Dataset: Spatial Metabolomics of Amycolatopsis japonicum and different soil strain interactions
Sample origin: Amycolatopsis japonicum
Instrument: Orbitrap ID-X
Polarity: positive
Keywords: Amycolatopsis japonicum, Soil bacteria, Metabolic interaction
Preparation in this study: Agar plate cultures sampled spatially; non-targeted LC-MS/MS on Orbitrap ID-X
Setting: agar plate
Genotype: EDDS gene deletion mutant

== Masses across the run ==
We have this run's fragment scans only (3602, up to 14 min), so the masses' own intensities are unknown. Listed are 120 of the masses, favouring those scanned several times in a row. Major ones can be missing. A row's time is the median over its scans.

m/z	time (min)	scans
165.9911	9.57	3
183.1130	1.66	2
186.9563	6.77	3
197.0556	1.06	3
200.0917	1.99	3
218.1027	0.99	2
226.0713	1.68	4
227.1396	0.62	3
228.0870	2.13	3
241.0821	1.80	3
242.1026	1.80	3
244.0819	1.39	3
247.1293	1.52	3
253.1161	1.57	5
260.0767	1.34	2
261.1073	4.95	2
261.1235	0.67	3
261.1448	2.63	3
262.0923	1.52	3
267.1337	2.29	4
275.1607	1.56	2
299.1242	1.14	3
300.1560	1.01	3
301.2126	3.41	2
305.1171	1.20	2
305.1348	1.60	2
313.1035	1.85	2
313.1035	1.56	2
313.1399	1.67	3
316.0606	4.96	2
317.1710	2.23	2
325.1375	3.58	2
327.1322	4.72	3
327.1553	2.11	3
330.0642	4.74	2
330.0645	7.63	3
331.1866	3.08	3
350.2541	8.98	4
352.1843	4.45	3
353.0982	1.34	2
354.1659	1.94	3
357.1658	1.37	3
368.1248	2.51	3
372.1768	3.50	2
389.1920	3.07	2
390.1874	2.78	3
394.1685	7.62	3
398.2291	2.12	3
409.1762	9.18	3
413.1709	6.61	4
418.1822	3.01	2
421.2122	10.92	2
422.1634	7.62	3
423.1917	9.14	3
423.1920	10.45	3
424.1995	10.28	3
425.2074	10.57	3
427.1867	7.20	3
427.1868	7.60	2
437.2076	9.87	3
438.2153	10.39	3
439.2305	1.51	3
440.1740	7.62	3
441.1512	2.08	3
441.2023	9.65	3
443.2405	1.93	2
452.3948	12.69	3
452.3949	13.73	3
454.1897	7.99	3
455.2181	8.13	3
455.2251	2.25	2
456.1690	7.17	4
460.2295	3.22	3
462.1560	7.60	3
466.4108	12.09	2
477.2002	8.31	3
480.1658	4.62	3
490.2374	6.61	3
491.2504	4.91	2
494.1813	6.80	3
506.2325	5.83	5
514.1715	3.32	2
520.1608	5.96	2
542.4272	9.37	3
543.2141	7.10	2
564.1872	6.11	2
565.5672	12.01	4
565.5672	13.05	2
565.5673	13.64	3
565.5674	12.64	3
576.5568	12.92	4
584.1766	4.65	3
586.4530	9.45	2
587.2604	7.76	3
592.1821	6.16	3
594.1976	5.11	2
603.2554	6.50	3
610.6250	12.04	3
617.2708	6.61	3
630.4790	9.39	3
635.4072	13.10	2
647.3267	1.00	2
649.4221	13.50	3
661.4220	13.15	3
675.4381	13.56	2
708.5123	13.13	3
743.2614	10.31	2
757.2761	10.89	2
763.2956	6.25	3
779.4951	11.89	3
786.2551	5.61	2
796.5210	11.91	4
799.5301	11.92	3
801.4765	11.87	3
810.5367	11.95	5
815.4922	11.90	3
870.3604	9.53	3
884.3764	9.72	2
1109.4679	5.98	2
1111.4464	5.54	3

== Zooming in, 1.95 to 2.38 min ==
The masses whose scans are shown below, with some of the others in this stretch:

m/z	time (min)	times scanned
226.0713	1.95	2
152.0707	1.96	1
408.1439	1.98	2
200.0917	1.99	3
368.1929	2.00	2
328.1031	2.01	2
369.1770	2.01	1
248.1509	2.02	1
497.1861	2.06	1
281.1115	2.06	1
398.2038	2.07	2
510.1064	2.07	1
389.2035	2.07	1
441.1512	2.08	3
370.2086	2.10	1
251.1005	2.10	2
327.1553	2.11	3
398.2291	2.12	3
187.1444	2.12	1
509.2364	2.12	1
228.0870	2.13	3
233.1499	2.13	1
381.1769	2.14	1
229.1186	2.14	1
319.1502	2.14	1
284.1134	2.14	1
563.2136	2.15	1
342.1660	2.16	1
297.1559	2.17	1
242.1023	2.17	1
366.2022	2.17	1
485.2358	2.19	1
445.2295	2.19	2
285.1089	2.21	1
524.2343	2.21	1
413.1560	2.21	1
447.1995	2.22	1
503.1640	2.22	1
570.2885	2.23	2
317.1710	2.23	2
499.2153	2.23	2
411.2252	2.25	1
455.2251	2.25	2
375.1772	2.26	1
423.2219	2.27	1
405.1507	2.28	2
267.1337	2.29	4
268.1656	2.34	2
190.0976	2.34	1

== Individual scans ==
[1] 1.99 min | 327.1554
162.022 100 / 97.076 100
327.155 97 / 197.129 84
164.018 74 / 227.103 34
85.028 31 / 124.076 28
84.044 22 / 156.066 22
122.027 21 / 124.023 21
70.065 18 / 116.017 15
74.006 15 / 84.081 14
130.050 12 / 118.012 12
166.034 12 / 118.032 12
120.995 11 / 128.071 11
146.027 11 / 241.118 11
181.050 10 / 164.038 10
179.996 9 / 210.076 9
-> Tentative composition C15H23N2O6+. A better scan would help confirm this.
Fragment ions: 327.155 precursor | 241.118 C11H17N2O4+ loss of C4H6O2 | 227.103 C10H15N2O4+ | 210.076 C10H12NO4+ | 197.129 C10H17N2O2+ | 181.050 C9H9O4+ | 166.034 C4H8NO6+ | 164.018 C4H6NO6+ | 156.066 C7H10NO3+ | 130.050 C5H8NO3+ | 128.071 C6H10NO2+ | 124.076 C7H10NO+ | 97.076 C5H9N2+ | 85.028 C4H5O2+ | 84.081 C5H10N+ | 84.044 C4H6NO+ | 70.065 C4H8N+

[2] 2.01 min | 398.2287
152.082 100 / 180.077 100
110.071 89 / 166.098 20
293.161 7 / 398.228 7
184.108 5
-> C19H32N3O6+; most likely C19H31N3O6 as [M+H]+. No structure assigned.
Fragment ions: 398.228 precursor | 184.108 C8H14N3O2+ | 180.077 C8H10N3O2+ | 166.098 C8H12N3O+ | 152.082 C7H10N3O+ | 110.071 C5H8N3+

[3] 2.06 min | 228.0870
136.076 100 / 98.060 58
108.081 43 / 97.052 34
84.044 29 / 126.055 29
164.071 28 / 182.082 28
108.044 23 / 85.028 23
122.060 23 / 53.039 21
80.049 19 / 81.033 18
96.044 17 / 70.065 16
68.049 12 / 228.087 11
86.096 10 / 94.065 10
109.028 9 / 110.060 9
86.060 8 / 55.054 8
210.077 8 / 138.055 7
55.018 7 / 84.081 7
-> Composition C10H14NO5+; not identified further. Likely class: Carboxylic acids and derivatives.
Fragment ions: 228.087 precursor | 210.077 C10H12NO4+ loss of H2O | 182.082 C9H12NO3+ loss of CH2O2 | 164.071 C9H10NO2+ loss of CH2O2 + H2O | 138.055 C7H8NO2+ loss of C3H6O3 | 136.076 C8H10NO+ loss of C2H4O4 | 126.055 C6H8NO2+ | 122.060 C7H8NO+ | 110.060 C6H8NO+ | 109.028 C6H5O2+ | 108.081 C7H10N+ | 108.044 C6H6NO+ | 98.060 C5H8NO+ | 96.044 C5H6NO+ | 94.065 C6H8N+ | 86.060 C4H8NO+ | 85.028 C4H5O2+ | 84.081 C5H10N+ | 84.044 C4H6NO+ | 81.033 C5H5O+ | 80.049 C5H6N+ | 70.065 C4H8N+ | 68.049 C4H6N+ | 55.054 C4H7+ | 55.018 C3H3O+ | 53.039 C4H5+

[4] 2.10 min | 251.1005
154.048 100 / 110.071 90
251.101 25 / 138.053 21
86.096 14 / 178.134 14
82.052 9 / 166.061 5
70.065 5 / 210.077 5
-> C10H16N2NaO4+; most likely C10H16N2O4 as [M+Na]+. No structure assigned. Likely class: Carboxylic acids and derivatives.
Fragment ions: 251.101 precursor | 210.077 C10H12NO4+ | 154.048 C5H9NNaO3+ loss of C5H7NO | 138.053 C5H9NNaO2+ | 86.096 C5H12N+ | 70.065 C4H8N+
Chance of each structure for C10H16N2O4 [M+Na]+: 1-[(2S)-2-acetamidopropanoyl]pyrrolidine-2-carboxylic acid, CC(=O)NC(C)C(=O)N1CCCC1C(=O)O, p=0.11 | Hydroxyprolyl-Proline, O=C(O)C1CCCN1C(=O)C1CC(O)CN1, p=0.05 | other, p=0.84

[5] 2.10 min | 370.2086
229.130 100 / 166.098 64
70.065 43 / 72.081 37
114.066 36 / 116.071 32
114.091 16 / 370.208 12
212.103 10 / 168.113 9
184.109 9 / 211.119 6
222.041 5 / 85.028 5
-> C16H28N5O5+; most likely C16H27N5O5 as [M+H]+. No structure assigned. Likely class: Carboxylic acids and derivatives.
Fragment ions: 370.208 precursor | 229.130 C9H17N4O3+ | 212.103 C9H14N3O3+ | 211.119 C9H15N4O2+ | 184.109 C8H14N3O2+ | 168.113 C8H14N3O+ | 166.098 C8H12N3O+ | 116.071 C5H10NO2+ | 114.091 C6H12NO+ | 114.066 C4H8N3O+ | 85.028 C4H5O2+ | 72.081 C4H10N+ | 70.065 C4H8N+

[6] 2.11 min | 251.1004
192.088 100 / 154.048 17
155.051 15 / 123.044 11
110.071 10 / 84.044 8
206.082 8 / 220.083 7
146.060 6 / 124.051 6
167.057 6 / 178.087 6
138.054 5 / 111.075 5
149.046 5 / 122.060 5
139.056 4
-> Composition C10H16N2NaO4+; not identified further. A better scan would help confirm this.

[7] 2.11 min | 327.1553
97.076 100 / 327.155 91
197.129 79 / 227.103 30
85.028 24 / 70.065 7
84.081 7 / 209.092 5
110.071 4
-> Tentative composition C15H23N2O6+.
Fragment ions: 327.155 precursor | 227.103 C10H15N2O4+ | 209.092 C10H13N2O3+ | 197.129 C10H17N2O2+ | 97.076 C5H9N2+ | 85.028 C4H5O2+ | 84.081 C5H10N+ | 70.065 C4H8N+

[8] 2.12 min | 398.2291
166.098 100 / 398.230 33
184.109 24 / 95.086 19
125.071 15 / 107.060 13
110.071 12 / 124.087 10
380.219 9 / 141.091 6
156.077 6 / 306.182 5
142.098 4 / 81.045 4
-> C19H32N3O6+; most likely C19H31N3O6 as [M+H]+. No structure assigned.
Fragment ions: 398.230 precursor | 380.219 C19H30N3O5+ loss of H2O | 184.109 C8H14N3O2+ | 166.098 C8H12N3O+ | 156.077 C6H10N3O2+ | 142.098 C6H12N3O+ | 141.091 C8H13O2+ | 125.071 C6H9N2O+ | 124.087 C6H10N3+ | 110.071 C5H8N3+ | 107.060 C6H7N2+ | 95.086 C7H11+ | 81.045 C4H5N2+

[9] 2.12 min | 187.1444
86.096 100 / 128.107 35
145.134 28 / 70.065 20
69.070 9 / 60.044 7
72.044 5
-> Neutral formula C9H18N2O2 ([M+H]+); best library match N-(5-acetamidopentyl)acetamide, SMILES C(C)(=O)NCCCCCNC(C)=O.
Fragment ions: 145.134 C7H17N2O+ loss of C2H2O | 128.107 C7H14NO+ from *CCCCCNC(C)=O | 86.096 C5H12N+ | 72.044 C3H6NO+ | 69.070 C5H9+ | 60.044 C2H6NO+

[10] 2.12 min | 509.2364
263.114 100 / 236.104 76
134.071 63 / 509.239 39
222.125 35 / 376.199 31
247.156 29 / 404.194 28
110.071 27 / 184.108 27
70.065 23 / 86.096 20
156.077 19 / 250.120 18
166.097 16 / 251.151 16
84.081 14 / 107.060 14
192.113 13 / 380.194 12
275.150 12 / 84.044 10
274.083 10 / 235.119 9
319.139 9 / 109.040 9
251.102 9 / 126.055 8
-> Precursor loses C5H7NO3 to 380.194. Fragments with one fitting formula: 166.097 C8H12N3O+, 156.077 C6H10N3O2+, 134.071 C7H8N3+, 126.055 C6H8NO2+, 110.071 C5H8N3+, 109.040 C5H5N2O+, 107.060 C6H7N2+, 86.096 C5H12N+, 84.081 C5H10N+, 84.044 C4H6NO+, 70.065 C4H8N+. Commonly read as 110.071 (histidine immonium), 86.096 (leucine or isoleucine immonium), 70.065 (proline immonium), though other structures fit. No formula scored well. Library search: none.

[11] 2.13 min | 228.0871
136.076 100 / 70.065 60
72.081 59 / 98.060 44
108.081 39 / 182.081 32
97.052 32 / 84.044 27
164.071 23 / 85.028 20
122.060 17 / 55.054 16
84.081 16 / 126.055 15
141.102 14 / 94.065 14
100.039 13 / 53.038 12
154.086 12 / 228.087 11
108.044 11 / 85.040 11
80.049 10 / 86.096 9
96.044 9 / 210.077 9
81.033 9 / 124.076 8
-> Composition C10H14NO5+; not identified further.
Fragment ions: 228.087 precursor | 210.077 C10H12NO4+ loss of H2O | 182.081 C9H12NO3+ loss of CH2O2 | 164.071 C9H10NO2+ loss of CH2O2 + H2O | 154.086 C8H12NO2+ loss of C2H2O3 | 136.076 C8H10NO+ loss of C2H4O4 | 126.055 C6H8NO2+ | 124.076 C7H10NO+ | 122.060 C7H8NO+ | 108.081 C7H10N+ | 108.044 C6H6NO+ | 100.039 C4H6NO2+ | 98.060 C5H8NO+ | 96.044 C5H6NO+ | 94.065 C6H8N+ | 85.028 C4H5O2+ | 84.081 C5H10N+ | 84.044 C4H6NO+ | 81.033 C5H5O+ | 80.049 C5H6N+ | 72.081 C4H10N+ | 70.065 C4H8N+ | 55.054 C4H7+ | 53.038 C4H5+

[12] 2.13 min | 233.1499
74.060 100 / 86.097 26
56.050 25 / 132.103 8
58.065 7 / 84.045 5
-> C10H21N2O4+; most likely C10H20N2O4 as [M+H]+. No structure assigned. Likely class: Carboxylic acids and derivatives.
Fragment ions: 132.103 C6H14NO2+ | 86.097 C5H12N+ | 84.045 C4H6NO+ | 74.060 C3H8NO+ | 58.065 C3H8N+ | 56.050 C3H6N+

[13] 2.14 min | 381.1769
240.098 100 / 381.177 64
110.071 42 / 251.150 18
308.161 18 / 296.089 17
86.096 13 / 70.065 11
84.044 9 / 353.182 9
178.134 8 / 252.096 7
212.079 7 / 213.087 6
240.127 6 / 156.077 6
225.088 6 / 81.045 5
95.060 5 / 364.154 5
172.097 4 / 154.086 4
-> Tentative composition C17H25N4O6+.
Fragment ions: 381.177 precursor | 353.182 C16H25N4O5+ loss of CO | 308.161 C15H22N3O4+ loss of C2H3NO2 | 240.098 C10H14N3O4+ | 213.087 C9H13N2O4+ | 178.134 C10H16N3+ | 172.097 C8H14NO3+ | 156.077 C6H10N3O2+ | 154.086 C8H12NO2+ | 110.071 C5H8N3+ | 95.060 C5H7N2+ | 86.096 C5H12N+ | 84.044 C4H6NO+ | 81.045 C4H5N2+ | 70.065 C4H8N+

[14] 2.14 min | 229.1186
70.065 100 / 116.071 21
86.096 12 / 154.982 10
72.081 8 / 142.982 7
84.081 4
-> Appears at about the same time as scan 4, and the two masses fit one molecule, C10H16N2O4, as [M+Na]+ there and [M+H]+ here. The ion is then C10H17N2O4+.
Fragment ions: 116.071 C5H10NO2+ | 86.096 C5H12N+ | 84.081 C5H10N+ | 72.081 C4H10N+ | 70.065 C4H8N+

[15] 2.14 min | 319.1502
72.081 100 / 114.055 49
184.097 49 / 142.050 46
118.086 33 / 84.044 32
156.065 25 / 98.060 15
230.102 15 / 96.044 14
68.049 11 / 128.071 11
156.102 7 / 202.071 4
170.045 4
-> C13H23N2O7+; most likely C13H22N2O7 as [M+H]+. No structure assigned. Likely class: Carboxylic acids and derivatives.
Fragment ions: 230.102 C10H16NO5+ loss of C3H7NO2 | 202.071 C8H12NO5+ | 184.097 C9H14NO3+ | 170.045 C7H8NO4+ | 156.102 C8H14NO2+ | 156.065 C7H10NO3+ | 142.050 C6H8NO3+ | 128.071 C6H10NO2+ | 118.086 C5H12NO2+ | 114.055 C5H8NO2+ | 98.060 C5H8NO+ | 96.044 C5H6NO+ | 84.044 C4H6NO+ | 72.081 C4H10N+ | 68.049 C4H6N+

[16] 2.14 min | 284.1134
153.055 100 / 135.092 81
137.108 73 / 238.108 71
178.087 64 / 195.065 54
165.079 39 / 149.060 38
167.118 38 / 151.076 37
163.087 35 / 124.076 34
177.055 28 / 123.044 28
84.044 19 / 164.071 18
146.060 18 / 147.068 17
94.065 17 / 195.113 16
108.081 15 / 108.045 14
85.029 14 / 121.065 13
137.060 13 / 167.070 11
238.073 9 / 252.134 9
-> C13H18NO6+; most likely C13H17NO6 as [M+H]+. No structure assigned. Likely class: Carboxylic acids and derivatives.
Fragment ions: 238.108 C12H16NO4+ loss of CH2O2 | 195.065 C10H11O4+ loss of C3H7NO2 | 178.087 C10H12NO2+ | 177.055 C10H9O3+ | 167.070 C9H11O3+ | 165.079 C9H11NO2+• | 164.071 C9H10NO2+ | 153.055 C8H9O3+ | 151.076 C9H11O2+ | 149.060 C9H9O2+ | 147.068 C9H9NO+• | 146.060 C9H8NO+ | 137.060 C8H9O2+ | 124.076 C7H10NO+ | 123.044 C7H7O2+ | 121.065 C8H9O+ | 108.081 C7H10N+ | 108.045 C6H6NO+ | 94.065 C6H8N+ | 85.029 C4H5O2+ | 84.044 C4H6NO+
Chance of each structure for C13H17NO6 [M+H]+: COc1cc(CCNC(CC(=O)O)C(=O)O)ccc1O (in silico), p=0.13 | COc1cc(CCC(=O)NC(CO)C(=O)O)ccc1O, p=0.04 | COc1cc(CC(NC(C)C(=O)O)C(=O)O)ccc1O (in silico), p=0.04 | other, p=0.79

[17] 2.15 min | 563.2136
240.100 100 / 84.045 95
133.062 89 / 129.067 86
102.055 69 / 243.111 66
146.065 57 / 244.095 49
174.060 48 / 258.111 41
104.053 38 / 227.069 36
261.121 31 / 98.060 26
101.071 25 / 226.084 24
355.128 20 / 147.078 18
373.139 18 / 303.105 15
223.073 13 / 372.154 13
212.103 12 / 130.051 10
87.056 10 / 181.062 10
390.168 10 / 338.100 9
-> Fragments with one fitting formula: 102.055 C4H8NO2+, 101.071 C4H9N2O+, 98.060 C5H8NO+, 87.056 C3H7N2O+, 84.045 C4H6NO+. Commonly read as 84.045 (glutamate or glutamine fragment), though other structures fit. No formula scored well. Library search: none.

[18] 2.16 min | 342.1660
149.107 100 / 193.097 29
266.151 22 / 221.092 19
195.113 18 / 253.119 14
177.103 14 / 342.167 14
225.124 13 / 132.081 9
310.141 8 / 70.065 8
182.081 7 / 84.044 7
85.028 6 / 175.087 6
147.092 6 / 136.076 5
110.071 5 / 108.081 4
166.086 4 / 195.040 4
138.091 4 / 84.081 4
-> Tentative composition C15H24N3O6+. May be an in-source fragment.
Fragment ions: 342.167 precursor | 266.151 C13H20N3O3+ loss of C2H4O3 | 253.119 C12H17N2O4+ loss of C3H7NO2 | 225.124 C11H17N2O3+ | 221.092 C11H13N2O3+ | 195.113 C10H15N2O2+ | 195.040 C8H7N2O4+ | 193.097 C10H13N2O2+ | 182.081 C9H12NO3+ | 177.103 C10H13N2O+ | 175.087 C10H11N2O+ | 166.086 C9H12NO2+ | 149.107 C9H13N2+ | 147.092 C9H11N2+ | 138.091 C8H12NO+ | 136.076 C8H10NO+ | 132.081 C9H10N+ | 110.071 C5H8N3+ | 108.081 C7H10N+ | 85.028 C4H5O2+ | 84.081 C5H10N+ | 84.044 C4H6NO+ | 70.065 C4H8N+

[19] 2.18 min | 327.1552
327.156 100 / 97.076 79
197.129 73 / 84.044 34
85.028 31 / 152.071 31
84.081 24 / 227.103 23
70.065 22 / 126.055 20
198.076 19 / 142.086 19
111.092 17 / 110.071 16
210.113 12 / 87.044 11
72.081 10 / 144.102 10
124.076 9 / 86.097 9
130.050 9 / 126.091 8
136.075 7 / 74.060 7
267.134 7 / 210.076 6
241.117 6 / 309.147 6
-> C15H23N2O6+; most likely C15H22N2O6 as [M+H]+. No structure assigned.
Fragment ions: 327.156 precursor | 267.134 C13H19N2O4+ loss of C2H4O2 | 227.103 C10H15N2O4+ | 210.113 C11H16NO3+ | 210.076 C10H12NO4+ | 198.076 C9H12NO4+ | 197.129 C10H17N2O2+ | 152.071 C8H10NO2+ | 144.102 C7H14NO2+ | 142.086 C7H12NO2+ | 136.075 C8H10NO+ | 130.050 C5H8NO3+ | 126.091 C7H12NO+ | 126.055 C6H8NO2+ | 124.076 C7H10NO+ | 111.092 C6H11N2+ | 97.076 C5H9N2+ | 87.044 C4H7O2+ | 86.097 C5H12N+ | 85.028 C4H5O2+ | 84.081 C5H10N+ | 84.044 C4H6NO+ | 74.060 C3H8NO+ | 72.081 C4H10N+ | 70.065 C4H8N+
Chance of each structure for C15H22N2O6 [M+H]+: Nipradilol, CC(C)NCC(O)COc1cccc2c1OCC(O[N+](=O)[O-])C2, p=0.46 | other, p=0.54

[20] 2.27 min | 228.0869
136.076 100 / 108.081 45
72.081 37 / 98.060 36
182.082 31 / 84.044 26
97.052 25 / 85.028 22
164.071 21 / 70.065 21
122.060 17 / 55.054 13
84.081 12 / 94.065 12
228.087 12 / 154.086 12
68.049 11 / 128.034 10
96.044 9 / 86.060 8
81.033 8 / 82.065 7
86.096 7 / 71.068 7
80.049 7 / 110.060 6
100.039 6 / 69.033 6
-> Composition C10H14NO5+; not identified further. Likely class: Carboxylic acids and derivatives.
Fragment ions: 228.087 precursor | 182.082 C9H12NO3+ loss of CH2O2 | 164.071 C9H10NO2+ loss of CH2O2 + H2O | 154.086 C8H12NO2+ loss of C2H2O3 | 136.076 C8H10NO+ loss of C2H4O4 | 128.034 C5H6NO3+ | 122.060 C7H8NO+ | 110.060 C6H8NO+ | 108.081 C7H10N+ | 100.039 C4H6NO2+ | 98.060 C5H8NO+ | 96.044 C5H6NO+ | 94.065 C6H8N+ | 86.060 C4H8NO+ | 85.028 C4H5O2+ | 84.081 C5H10N+ | 84.044 C4H6NO+ | 82.065 C5H8N+ | 81.033 C5H5O+ | 80.049 C5H6N+ | 72.081 C4H10N+ | 70.065 C4H8N+ | 69.033 C4H5O+ | 68.049 C4H6N+ | 55.054 C4H7+

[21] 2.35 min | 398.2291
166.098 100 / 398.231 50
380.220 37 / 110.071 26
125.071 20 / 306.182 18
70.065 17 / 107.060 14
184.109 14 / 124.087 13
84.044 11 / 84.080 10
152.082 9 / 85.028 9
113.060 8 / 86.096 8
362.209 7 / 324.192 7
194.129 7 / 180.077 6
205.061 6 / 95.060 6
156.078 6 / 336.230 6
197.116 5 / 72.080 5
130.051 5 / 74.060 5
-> C19H32N3O6+; most likely C19H31N3O6 as [M+H]+. No structure assigned.
Fragment ions: 398.231 precursor | 324.192 C16H26N3O4+ loss of C3H6O2 | 306.182 C18H26O4+• | 205.061 C10H9N2O3+ | 197.116 C11H17O3+ | 194.129 C10H16N3O+ | 184.109 C8H14N3O2+ | 180.077 C8H10N3O2+ | 166.098 C8H12N3O+ | 156.078 C6H10N3O2+ | 152.082 C7H10N3O+ | 130.051 C5H8NO3+ | 125.071 C6H9N2O+ | 124.087 C6H10N3+ | 113.060 C6H9O2+ | 110.071 C5H8N3+ | 107.060 C6H7N2+ | 95.060 C5H7N2+ | 86.096 C5H12N+ | 85.028 C4H5O2+ | 84.080 C5H10N+ | 84.044 C4H6NO+ | 74.060 C3H8NO+ | 72.080 C4H10N+ | 70.065 C4H8N+

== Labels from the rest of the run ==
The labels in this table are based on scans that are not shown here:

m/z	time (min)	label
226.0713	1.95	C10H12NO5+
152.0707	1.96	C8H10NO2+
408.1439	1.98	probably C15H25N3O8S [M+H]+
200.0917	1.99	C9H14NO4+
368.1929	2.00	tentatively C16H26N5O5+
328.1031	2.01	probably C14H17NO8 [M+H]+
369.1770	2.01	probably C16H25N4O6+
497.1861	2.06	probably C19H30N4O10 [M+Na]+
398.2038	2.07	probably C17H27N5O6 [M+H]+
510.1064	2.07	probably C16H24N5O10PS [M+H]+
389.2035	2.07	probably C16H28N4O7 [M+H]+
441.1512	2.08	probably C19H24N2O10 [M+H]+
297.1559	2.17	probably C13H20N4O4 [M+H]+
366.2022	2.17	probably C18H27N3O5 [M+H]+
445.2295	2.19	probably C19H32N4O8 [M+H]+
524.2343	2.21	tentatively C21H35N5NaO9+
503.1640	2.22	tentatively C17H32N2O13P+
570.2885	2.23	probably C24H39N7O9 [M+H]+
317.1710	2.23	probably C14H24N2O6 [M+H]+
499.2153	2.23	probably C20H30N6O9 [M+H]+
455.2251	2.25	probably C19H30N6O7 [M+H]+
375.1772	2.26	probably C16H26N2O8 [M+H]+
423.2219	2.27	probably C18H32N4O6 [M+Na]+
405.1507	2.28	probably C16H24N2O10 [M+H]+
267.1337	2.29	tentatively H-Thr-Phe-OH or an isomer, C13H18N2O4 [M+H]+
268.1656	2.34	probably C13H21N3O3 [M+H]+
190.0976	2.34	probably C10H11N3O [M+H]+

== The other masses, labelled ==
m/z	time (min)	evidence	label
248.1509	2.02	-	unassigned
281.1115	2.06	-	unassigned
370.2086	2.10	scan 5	probably C16H27N5O5 [M+H]+
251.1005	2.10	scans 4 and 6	probably C10H16N2O4 [M+Na]+
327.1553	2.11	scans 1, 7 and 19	probably C15H22N2O6 [M+H]+
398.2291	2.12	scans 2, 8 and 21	probably C19H31N3O6 [M+H]+
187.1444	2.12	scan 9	putatively N-(5-acetamidopentyl)acetamide, C9H18N2O2 [M+H]+
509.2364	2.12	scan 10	unassigned
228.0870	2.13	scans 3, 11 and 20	C10H14NO5+
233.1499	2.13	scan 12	probably C10H20N2O4 [M+H]+
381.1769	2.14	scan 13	tentatively C17H25N4O6+
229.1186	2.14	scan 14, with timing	probably [M+H]+ of the molecule that gives 251.1005 (C10H16N2O4)
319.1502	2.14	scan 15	probably C13H22N2O7 [M+H]+
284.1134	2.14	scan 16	probably C13H17NO6 [M+H]+
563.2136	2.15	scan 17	unassigned
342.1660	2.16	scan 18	tentatively C15H24N3O6+
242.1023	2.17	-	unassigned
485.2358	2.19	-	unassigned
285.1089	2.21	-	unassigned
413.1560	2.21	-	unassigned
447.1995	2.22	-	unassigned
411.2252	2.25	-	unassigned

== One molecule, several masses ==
- At 2.10 min, 2 masses probably come from one molecule, C10H16N2O4: 251.1005 [M+Na]+ and 229.1186 [M+H]+.